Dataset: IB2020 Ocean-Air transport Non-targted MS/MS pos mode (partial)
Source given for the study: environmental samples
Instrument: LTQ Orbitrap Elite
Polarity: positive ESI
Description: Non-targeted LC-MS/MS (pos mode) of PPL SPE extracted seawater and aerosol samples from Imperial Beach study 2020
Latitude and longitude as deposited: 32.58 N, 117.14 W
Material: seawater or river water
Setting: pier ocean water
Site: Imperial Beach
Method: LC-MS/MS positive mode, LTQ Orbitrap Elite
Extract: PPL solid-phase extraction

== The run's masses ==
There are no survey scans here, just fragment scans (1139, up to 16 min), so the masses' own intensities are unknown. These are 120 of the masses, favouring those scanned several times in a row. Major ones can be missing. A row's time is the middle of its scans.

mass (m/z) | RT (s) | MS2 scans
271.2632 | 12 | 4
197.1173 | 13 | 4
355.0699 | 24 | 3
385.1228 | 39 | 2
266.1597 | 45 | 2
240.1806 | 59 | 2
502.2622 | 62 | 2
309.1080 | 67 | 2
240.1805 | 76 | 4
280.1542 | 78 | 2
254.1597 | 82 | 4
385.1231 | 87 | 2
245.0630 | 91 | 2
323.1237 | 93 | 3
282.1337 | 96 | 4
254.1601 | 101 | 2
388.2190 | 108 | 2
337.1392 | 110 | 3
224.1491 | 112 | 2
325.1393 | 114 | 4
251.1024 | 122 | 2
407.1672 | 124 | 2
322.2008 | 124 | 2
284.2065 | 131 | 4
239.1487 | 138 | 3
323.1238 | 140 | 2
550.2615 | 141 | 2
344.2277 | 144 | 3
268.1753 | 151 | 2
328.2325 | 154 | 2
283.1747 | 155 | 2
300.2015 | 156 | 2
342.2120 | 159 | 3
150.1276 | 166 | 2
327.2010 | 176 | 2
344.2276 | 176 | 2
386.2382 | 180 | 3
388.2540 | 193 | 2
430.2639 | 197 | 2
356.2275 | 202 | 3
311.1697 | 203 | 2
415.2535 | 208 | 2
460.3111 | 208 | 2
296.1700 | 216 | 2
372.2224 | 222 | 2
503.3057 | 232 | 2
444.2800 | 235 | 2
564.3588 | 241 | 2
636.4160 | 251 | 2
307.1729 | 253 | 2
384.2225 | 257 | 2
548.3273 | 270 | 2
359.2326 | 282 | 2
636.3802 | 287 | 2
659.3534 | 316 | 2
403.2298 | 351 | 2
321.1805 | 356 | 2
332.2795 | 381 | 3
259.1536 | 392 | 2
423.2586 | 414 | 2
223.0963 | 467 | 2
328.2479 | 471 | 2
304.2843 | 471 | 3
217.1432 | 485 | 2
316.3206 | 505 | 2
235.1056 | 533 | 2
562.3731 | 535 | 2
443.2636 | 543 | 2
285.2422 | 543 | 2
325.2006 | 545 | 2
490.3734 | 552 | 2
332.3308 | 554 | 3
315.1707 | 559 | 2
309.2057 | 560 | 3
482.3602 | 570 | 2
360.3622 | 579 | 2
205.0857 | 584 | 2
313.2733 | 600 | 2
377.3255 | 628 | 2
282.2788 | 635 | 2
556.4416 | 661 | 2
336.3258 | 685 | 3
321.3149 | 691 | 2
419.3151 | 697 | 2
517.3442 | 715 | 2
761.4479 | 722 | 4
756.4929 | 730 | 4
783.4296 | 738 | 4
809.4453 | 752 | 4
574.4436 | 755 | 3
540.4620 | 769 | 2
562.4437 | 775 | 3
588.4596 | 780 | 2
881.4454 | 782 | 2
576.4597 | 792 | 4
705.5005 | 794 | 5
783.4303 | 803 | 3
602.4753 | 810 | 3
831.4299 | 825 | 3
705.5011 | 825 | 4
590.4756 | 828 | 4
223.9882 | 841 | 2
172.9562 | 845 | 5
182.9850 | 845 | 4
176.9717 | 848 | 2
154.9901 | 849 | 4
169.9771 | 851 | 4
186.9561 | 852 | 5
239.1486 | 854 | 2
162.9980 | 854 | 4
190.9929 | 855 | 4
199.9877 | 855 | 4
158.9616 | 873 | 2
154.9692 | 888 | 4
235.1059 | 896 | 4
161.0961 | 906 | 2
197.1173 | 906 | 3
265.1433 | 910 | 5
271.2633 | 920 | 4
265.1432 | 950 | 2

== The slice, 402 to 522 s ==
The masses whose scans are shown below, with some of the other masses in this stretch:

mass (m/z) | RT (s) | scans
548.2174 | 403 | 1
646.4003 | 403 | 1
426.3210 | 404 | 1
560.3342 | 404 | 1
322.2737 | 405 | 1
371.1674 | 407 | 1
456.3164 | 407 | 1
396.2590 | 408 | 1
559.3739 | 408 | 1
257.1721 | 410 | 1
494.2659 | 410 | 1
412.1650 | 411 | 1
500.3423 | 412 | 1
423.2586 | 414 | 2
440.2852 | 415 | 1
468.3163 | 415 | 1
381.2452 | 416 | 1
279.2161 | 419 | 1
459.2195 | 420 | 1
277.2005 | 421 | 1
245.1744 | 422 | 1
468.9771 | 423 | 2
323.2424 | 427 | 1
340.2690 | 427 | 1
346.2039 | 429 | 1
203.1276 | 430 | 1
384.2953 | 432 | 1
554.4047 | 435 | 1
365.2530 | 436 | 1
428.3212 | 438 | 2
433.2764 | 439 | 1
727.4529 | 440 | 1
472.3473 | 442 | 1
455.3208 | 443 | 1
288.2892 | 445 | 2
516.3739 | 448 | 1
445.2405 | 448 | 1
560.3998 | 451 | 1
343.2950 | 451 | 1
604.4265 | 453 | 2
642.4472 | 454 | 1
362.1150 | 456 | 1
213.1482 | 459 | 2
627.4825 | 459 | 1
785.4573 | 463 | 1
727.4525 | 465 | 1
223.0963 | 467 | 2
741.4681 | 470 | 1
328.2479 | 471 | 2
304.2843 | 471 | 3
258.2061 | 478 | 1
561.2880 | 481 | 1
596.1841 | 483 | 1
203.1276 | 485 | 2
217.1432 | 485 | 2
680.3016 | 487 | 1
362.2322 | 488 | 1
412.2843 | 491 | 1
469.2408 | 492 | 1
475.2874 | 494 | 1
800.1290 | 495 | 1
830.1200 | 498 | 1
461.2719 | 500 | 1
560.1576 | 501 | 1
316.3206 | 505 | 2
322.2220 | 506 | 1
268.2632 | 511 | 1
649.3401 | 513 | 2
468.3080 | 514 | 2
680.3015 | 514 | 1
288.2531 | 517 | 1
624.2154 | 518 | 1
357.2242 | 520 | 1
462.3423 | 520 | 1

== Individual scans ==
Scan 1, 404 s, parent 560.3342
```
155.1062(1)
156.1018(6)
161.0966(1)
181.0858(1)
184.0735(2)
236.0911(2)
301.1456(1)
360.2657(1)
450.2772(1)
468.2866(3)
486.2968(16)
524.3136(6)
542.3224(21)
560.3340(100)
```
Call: Mass differences fit H2O to 542.3224. Fragments with one fitting formula: 155.1062 C9H15O2+. No formula scored well. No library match.

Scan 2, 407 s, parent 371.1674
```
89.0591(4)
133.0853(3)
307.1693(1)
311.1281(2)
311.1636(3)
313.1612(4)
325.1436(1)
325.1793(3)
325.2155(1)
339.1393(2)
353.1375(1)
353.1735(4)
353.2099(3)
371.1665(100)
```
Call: Best ion formula, uncertain: C16H28NaO8+. This ion alone may not settle the call.

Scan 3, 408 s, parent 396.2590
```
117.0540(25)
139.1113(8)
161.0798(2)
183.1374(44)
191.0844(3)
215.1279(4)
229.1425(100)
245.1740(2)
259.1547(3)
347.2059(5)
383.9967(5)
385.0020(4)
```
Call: Ion C18H38NO8+, likely [M+NH4]+ of C18H34O8; structure open.

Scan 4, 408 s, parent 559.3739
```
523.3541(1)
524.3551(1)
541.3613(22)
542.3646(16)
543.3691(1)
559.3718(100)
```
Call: Best ion formula, uncertain: C32H51N2O6+. A better scan would help confirm this.
Peaks: 541.3613 = C32H49N2O5+; 559.3718 = C32H51N2O6+ precursor

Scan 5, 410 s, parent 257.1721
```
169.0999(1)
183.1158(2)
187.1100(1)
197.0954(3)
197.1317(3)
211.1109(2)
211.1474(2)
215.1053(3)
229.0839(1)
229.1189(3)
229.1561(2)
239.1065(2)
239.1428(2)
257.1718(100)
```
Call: Ion formula C12H26NaO4+; adduct and structure open. This ion alone may not settle the call.

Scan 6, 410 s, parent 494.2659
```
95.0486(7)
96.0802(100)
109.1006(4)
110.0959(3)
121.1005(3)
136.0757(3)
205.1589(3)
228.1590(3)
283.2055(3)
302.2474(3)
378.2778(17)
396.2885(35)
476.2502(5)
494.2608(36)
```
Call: Mass differences fit H3PO4 to 396.2885. Fragments with one fitting formula: 96.0802 C6H10N+, 95.0486 C6H7O+. No formula scored well. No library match.

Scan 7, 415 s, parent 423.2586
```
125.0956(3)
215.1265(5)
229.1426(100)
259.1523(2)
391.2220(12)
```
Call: [M+H]+ of C20H38O9; a weak lead is O=C(O)CCCCCCCCC(=O)OCCOCCOCCOCCOCCO or something close to it.
Chance of each structure for C20H38O9 [M+H]+: O=C(O)CCCCCCCCC(=O)OCCOCCOCCOCCOCCO: 36%; none of these: 64%
Peaks: 215.1265 = C11H19O4+; 229.1426 = C12H21O4+

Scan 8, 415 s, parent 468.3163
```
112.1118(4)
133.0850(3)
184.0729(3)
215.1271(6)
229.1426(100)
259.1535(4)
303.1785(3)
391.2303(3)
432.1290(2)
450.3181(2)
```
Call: Best ion formula, uncertain: C22H46NO9+. This ion alone may not settle the call.
Peaks: 215.1271 = C11H19O4+; 229.1426 = C12H21O4+

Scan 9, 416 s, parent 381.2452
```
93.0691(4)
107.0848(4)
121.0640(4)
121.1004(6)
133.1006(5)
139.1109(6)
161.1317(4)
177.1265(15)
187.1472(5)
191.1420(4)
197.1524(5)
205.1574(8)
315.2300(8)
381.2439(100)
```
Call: Ranked ion formulas (unconfirmed): C22H37O3S+, score 0.75. Under C22H37O3S+: fragment formulas: 315.2300 C21H31O2+, 205.1574 C14H21O+, 197.1524 C12H21O2+, 191.1420 C13H19O+, 187.1472 C14H19+, 177.1265 C12H17O+, 161.1317 C12H17+, 139.1109 C9H15O+, 133.1006 C10H13+, 121.1004 C9H13+, 121.0640 C8H9O+, 107.0848 C8H11+, 93.0691 C7H9+. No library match.

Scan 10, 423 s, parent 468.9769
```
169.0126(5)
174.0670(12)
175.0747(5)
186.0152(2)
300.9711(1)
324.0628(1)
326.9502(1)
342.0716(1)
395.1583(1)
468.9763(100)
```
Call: Ranked ion formulas (unconfirmed): C15H11NaO14P+, score 0.23. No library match.

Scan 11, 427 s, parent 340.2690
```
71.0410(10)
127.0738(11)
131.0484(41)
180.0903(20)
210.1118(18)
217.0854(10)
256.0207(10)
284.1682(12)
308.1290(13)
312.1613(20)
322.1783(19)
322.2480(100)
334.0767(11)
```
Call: Ion formula C16H38NO6+; adduct and structure open. A better scan would help confirm this.

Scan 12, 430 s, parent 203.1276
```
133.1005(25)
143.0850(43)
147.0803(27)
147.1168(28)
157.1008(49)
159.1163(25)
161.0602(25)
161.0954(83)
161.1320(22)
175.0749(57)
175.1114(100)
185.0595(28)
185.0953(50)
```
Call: Best ion formula, uncertain: C10H19O4+. The call may need more than this one scan.

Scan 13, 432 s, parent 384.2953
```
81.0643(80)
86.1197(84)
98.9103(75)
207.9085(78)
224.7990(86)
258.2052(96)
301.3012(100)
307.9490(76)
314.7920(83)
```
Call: Ion formula C18H42NO7+; adduct and structure open. A better scan would help confirm this.

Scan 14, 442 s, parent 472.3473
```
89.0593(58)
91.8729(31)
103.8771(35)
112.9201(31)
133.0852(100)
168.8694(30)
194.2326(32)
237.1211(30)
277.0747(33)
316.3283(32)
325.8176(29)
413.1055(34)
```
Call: Ion formula C22H50NO9+; adduct and structure open. A better scan would help confirm this.

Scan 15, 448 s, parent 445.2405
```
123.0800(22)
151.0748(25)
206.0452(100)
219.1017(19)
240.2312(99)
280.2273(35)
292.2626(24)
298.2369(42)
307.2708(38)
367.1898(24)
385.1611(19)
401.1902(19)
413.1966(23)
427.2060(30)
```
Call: Fragments with one fitting formula: 151.0748 C9H11O2+, 123.0800 C8H11O+. No formula scored well. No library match.

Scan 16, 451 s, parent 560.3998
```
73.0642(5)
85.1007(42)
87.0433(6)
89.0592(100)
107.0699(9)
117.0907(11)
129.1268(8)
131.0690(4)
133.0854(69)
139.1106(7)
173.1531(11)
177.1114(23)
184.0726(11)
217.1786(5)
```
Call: Tentatively CCCCCCOCCOCCOCCOCCOCCOCCOCCOCCOCCOCCO (C26H54O11, [M+NH4]+). Likely class: Organooxygen compounds.
Chance of each structure for C26H54O11 [M+NH4]+: CCCCCCOCCOCCOCCOCCOCCOCCOCCOCCOCCOCCO: 52%; CCC(C)CCOCCOCCOCCOCCOCCOCCOCCOCCOCCOCCO (in silico): 3%; none of these: 45%
Peaks: 73.0642 = C4H9O+; 85.1007 = C6H13+; 87.0433 = C4H7O2+; 89.0592 = C4H9O2+; 107.0699 = C4H11O3+; 117.0907 = C6H13O2+; 129.1268 = C8H17O+; 131.0690 = C6H11O3+; 133.0854 = C6H13O3+; 139.1106 = C9H15O+; 173.1531 = C10H21O2+; 177.1114 = C8H17O4+; 217.1786 = C12H25O3+

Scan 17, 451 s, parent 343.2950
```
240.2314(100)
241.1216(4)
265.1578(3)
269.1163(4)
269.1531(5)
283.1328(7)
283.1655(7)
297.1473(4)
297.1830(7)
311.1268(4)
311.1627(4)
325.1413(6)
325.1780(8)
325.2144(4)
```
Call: Ion formula C19H39N2O3+; adduct and structure open. A better scan would help confirm this.
Peaks: 240.2314 = C15H30NO+

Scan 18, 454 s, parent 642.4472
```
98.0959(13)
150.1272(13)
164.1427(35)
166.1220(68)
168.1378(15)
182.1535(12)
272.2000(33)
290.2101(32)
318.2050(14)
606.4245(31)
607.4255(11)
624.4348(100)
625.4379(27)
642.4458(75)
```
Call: Ion C37H60N3O6+, likely [M+H]+ of C37H59N3O6; structure open.
Peaks: 98.0959 = C6H12N+; 150.1272 = C10H16N+; 164.1427 = C11H18N+; 166.1220 = C10H16NO+; 168.1378 = C10H18NO+; 182.1535 = C11H20NO+; 272.2000 = C18H26NO+; 290.2101 = C18H28NO2+; 318.2050 = C19H28NO3+; 606.4245 = C37H56N3O4+; 624.4348 = C37H58N3O5+; 642.4458 = C37H60N3O6+ precursor

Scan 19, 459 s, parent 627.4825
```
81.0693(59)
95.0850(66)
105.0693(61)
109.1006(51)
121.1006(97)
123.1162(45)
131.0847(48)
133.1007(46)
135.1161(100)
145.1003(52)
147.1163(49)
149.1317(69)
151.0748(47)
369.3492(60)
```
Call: Ion C36H67O8+, likely [M+H]+ of C36H66O8; structure open.
Peaks: 81.0693 = C6H9+; 95.0850 = C7H11+; 105.0693 = C8H9+; 109.1006 = C8H13+; 121.1006 = C9H13+; 123.1162 = C9H15+; 131.0847 = C10H11+; 133.1007 = C10H13+; 135.1161 = C10H15+; 145.1003 = C11H13+; 147.1163 = C11H15+; 149.1317 = C11H17+; 151.0748 = C9H11O2+

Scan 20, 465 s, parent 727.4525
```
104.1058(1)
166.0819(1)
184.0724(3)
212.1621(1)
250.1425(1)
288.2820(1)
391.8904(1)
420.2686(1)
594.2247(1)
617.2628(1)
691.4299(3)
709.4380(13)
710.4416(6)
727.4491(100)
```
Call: Ion C41H63N2O9+, likely [M+H]+ of C41H62N2O9; structure open.
Peaks: 104.1058 = C5H14NO+; 250.1425 = C14H20NO3+; 691.4299 = C41H59N2O7+; 709.4380 = C41H61N2O8+; 727.4491 = C41H63N2O9+ precursor

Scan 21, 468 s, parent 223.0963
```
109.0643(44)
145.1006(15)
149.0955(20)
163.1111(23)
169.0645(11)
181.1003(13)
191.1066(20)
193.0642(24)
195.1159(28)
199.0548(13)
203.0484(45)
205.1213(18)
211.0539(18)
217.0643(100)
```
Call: Ion formula C12H15O4+; adduct and structure open. A better scan would help confirm this.

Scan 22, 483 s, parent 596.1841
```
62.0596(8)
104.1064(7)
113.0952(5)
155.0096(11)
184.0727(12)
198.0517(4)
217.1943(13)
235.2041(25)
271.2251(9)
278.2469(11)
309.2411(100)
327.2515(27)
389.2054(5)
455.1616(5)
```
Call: Fragments with one fitting formula: 104.1064 C5H14NO+, 62.0596 C2H8NO+. No formula scored well. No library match.

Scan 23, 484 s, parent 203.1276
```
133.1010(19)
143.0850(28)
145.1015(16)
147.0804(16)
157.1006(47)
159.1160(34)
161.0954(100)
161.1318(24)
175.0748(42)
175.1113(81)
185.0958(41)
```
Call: Best ion formula, uncertain: C10H19O4+. Possibly formed in the source.

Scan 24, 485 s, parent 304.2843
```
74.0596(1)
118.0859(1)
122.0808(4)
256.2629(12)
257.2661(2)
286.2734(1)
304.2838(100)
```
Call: [M+H]+ of C17H37NO3; a weak lead is N,N-bis(2-hydroxyethyl)tridecan-1-amine oxide, CCCCCCCCCCCCC[N+]([O-])(CCO)CCO or something close to it.
Peaks: 74.0596 = C3H8NO+; 118.0859 = C5H12NO2+; 122.0808 = C4H12NO3+; 256.2629 = C16H34NO+; 286.2734 = C17H36NO2+; 304.2838 = C17H38NO3+ precursor

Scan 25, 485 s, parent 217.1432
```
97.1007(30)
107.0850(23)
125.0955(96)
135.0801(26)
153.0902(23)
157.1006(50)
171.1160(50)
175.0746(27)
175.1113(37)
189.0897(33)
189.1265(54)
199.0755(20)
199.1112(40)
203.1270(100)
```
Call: Ion C11H21O4+, likely [M+H]+ of C11H20O4; structure open.

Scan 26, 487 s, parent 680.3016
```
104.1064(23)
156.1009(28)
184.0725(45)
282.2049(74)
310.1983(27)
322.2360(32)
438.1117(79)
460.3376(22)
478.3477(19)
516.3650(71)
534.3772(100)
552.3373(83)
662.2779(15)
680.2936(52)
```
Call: Fragments with one fitting formula: 156.1009 C8H14NO2+, 104.1064 C5H14NO+. Often a marker: 104.1064 (choline); isomers are possible. No formula scored well. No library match.

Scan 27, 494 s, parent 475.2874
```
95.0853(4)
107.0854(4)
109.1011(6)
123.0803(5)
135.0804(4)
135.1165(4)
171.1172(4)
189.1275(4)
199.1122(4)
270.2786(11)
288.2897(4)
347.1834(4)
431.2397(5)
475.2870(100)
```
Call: Ion formula C22H44NaO9+; adduct and structure open. This ion alone may not settle the call.
Peaks: 95.0853 = C7H11+; 107.0854 = C8H11+; 109.1011 = C8H13+; 123.0803 = C8H11O+; 135.0804 = C9H11O+; 135.1165 = C10H15+; 475.2870 = C22H44NaO9+ precursor

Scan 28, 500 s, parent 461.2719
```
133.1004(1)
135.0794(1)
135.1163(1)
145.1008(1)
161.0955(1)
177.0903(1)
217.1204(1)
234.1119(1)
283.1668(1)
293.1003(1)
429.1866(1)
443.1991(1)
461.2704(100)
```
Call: Ion formula C21H42NaO9+; adduct and structure open. This ion alone may not settle the call.

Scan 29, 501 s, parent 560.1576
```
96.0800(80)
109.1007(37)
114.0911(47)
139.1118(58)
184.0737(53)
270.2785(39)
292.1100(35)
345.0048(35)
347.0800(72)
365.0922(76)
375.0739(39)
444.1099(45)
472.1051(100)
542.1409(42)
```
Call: Fragments with one fitting formula: 114.0911 C6H12NO+, 109.1007 C8H13+, 96.0800 C6H10N+. No formula scored well. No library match.

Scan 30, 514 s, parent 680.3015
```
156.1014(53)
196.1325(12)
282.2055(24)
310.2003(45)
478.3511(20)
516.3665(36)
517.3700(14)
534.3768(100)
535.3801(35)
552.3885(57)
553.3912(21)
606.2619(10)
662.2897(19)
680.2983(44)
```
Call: Mass differences fit H2O to 662.2897. Fragments with one fitting formula: 156.1014 C8H14NO2+. No formula scored well. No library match.

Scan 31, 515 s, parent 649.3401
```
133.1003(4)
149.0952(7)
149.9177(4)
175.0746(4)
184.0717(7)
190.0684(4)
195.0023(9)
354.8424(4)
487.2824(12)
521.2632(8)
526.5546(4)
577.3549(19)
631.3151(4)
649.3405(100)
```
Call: Fragments with one fitting formula: 149.0952 C10H13O+, 133.1003 C10H13+. No formula scored well. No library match.

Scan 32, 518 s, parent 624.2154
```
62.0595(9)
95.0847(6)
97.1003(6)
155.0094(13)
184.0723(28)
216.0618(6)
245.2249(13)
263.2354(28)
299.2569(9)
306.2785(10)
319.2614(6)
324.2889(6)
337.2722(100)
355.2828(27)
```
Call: Fragments with one fitting formula: 97.1003 C7H13+, 95.0847 C7H11+, 62.0595 C2H8NO+. No formula scored well. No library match.

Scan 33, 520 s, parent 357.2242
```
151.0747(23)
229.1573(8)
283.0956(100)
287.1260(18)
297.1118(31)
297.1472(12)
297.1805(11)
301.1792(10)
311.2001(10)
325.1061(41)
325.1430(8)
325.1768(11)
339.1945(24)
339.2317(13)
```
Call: Best ion formula, uncertain: C17H34NaO6+. This ion alone may not settle the call.

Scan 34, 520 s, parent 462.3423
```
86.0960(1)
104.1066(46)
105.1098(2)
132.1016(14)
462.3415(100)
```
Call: [M+H]+ of C24H47NO7; a weak lead is LDGCC 14:0, CCCCCCCCCCCCCC(=O)OCC(O)COC(OCC[N+](C)(C)C)C(=O)[O-] or something close to it.
Peaks: 104.1066 = C5H14NO+; 132.1016 = C6H14NO2+; 462.3415 = C24H48NO7+ precursor

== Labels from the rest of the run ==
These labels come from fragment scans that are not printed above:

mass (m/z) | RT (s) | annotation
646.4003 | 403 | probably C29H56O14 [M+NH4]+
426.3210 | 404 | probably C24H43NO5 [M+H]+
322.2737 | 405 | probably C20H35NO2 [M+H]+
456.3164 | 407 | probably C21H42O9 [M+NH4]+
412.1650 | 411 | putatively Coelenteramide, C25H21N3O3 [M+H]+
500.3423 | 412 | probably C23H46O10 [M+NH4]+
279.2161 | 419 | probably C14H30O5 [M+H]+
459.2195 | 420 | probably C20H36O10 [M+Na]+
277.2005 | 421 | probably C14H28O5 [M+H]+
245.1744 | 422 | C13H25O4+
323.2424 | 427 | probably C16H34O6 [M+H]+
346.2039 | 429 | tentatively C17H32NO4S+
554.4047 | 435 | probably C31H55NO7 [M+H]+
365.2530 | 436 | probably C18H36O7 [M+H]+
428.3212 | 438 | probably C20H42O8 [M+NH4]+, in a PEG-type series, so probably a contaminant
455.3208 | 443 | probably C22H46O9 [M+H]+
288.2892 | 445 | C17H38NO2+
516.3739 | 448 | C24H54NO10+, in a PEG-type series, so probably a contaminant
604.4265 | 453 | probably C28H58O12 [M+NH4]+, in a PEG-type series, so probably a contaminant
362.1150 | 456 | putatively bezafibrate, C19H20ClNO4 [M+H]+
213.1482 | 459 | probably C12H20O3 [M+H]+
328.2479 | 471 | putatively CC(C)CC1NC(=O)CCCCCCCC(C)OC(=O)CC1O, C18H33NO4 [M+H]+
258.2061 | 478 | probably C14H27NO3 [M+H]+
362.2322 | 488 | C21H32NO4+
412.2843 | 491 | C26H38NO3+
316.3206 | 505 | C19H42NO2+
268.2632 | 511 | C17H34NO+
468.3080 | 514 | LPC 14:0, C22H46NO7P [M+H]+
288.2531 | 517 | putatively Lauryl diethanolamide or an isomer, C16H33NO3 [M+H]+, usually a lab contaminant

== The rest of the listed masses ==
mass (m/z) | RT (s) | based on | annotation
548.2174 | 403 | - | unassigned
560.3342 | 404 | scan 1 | unassigned
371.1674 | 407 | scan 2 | tentatively C16H28NaO8+
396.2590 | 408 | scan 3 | probably C18H34O8 [M+NH4]+
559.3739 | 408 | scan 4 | tentatively C32H51N2O6+
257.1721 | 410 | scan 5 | probably C12H26NaO4+
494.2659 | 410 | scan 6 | unassigned
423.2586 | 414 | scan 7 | tentatively O=C(O)CCCCCCCCC(=O)OCCOCCOCCOCCOCCO or an isomer, C20H38O9 [M+H]+, usually a lab contaminant
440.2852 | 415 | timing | probably [M+NH4]+ of the molecule that gives 423.2586 (tentatively O=C(O)CCCCCCCCC(=O)OCCOCCOCCOCCOCCO or an isomer), usually a lab contaminant
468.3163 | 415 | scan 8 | tentatively C22H46NO9+
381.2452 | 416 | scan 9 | unassigned
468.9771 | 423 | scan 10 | unassigned
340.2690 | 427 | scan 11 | probably C16H38NO6+, in a PEG-type series, so probably a contaminant
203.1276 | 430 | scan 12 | tentatively C10H19O4+
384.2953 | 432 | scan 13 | probably C18H42NO7+, in a PEG-type series, so probably a contaminant
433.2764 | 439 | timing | probably [M+Na]+ of the molecule that gives 428.3212 (C20H42O8), in a PEG-type series, so probably a contaminant
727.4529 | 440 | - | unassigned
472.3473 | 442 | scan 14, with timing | probably [M+NH4]+ of the molecule that gives 455.3208 (C22H46O9)
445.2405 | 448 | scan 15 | unassigned
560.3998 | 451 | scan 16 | tentatively CCCCCCOCCOCCOCCOCCOCCOCCOCCOCCOCCOCCO, C26H54O11 [M+NH4]+, usually a lab contaminant
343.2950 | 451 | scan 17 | probably C19H39N2O3+
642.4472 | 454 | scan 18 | probably C37H59N3O6 [M+H]+
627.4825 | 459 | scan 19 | probably C36H66O8 [M+H]+
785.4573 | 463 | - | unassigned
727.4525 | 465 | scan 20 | probably C41H62N2O9 [M+H]+
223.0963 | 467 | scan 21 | probably C12H15O4+
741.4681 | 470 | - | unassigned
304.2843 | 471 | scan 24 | tentatively N,N-bis(2-hydroxyethyl)tridecan-1-amine oxide or an isomer, C17H37NO3 [M+H]+, usually a lab contaminant
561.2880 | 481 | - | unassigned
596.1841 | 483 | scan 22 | unassigned
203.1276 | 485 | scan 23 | tentatively C10H19O4+
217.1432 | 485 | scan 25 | probably C11H20O4 [M+H]+
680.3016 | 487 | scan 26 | unassigned
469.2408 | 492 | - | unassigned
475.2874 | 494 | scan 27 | probably C22H44NaO9+
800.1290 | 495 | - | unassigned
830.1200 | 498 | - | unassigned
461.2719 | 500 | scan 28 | probably C21H42NaO9+
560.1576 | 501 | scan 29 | unassigned
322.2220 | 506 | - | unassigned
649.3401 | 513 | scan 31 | unassigned
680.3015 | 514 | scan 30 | unassigned
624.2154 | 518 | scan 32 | unassigned
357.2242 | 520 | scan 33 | tentatively C17H34NaO6+
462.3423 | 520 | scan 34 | tentatively LDGCC 14:0 or an isomer, C24H47NO7 [M+H]+

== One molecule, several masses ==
- At 414 s, 2 masses probably come from one molecule, tentatively O=C(O)CCCCCCCCC(=O)OCCOCCOCCOCCOCCO or an isomer (C20H38O9), usually a lab contaminant: 423.2586 [M+H]+ and 440.2852 [M+NH4]+.
- At 438 s, 2 masses probably come from one molecule, C20H42O8, in a PEG-type series, so probably a contaminant: 428.3212 [M+NH4]+ and 433.2764 [M+Na]+.
- At 443 s, 2 masses probably come from one molecule, C22H46O9: 455.3208 [M+H]+ and 472.3473 [M+NH4]+.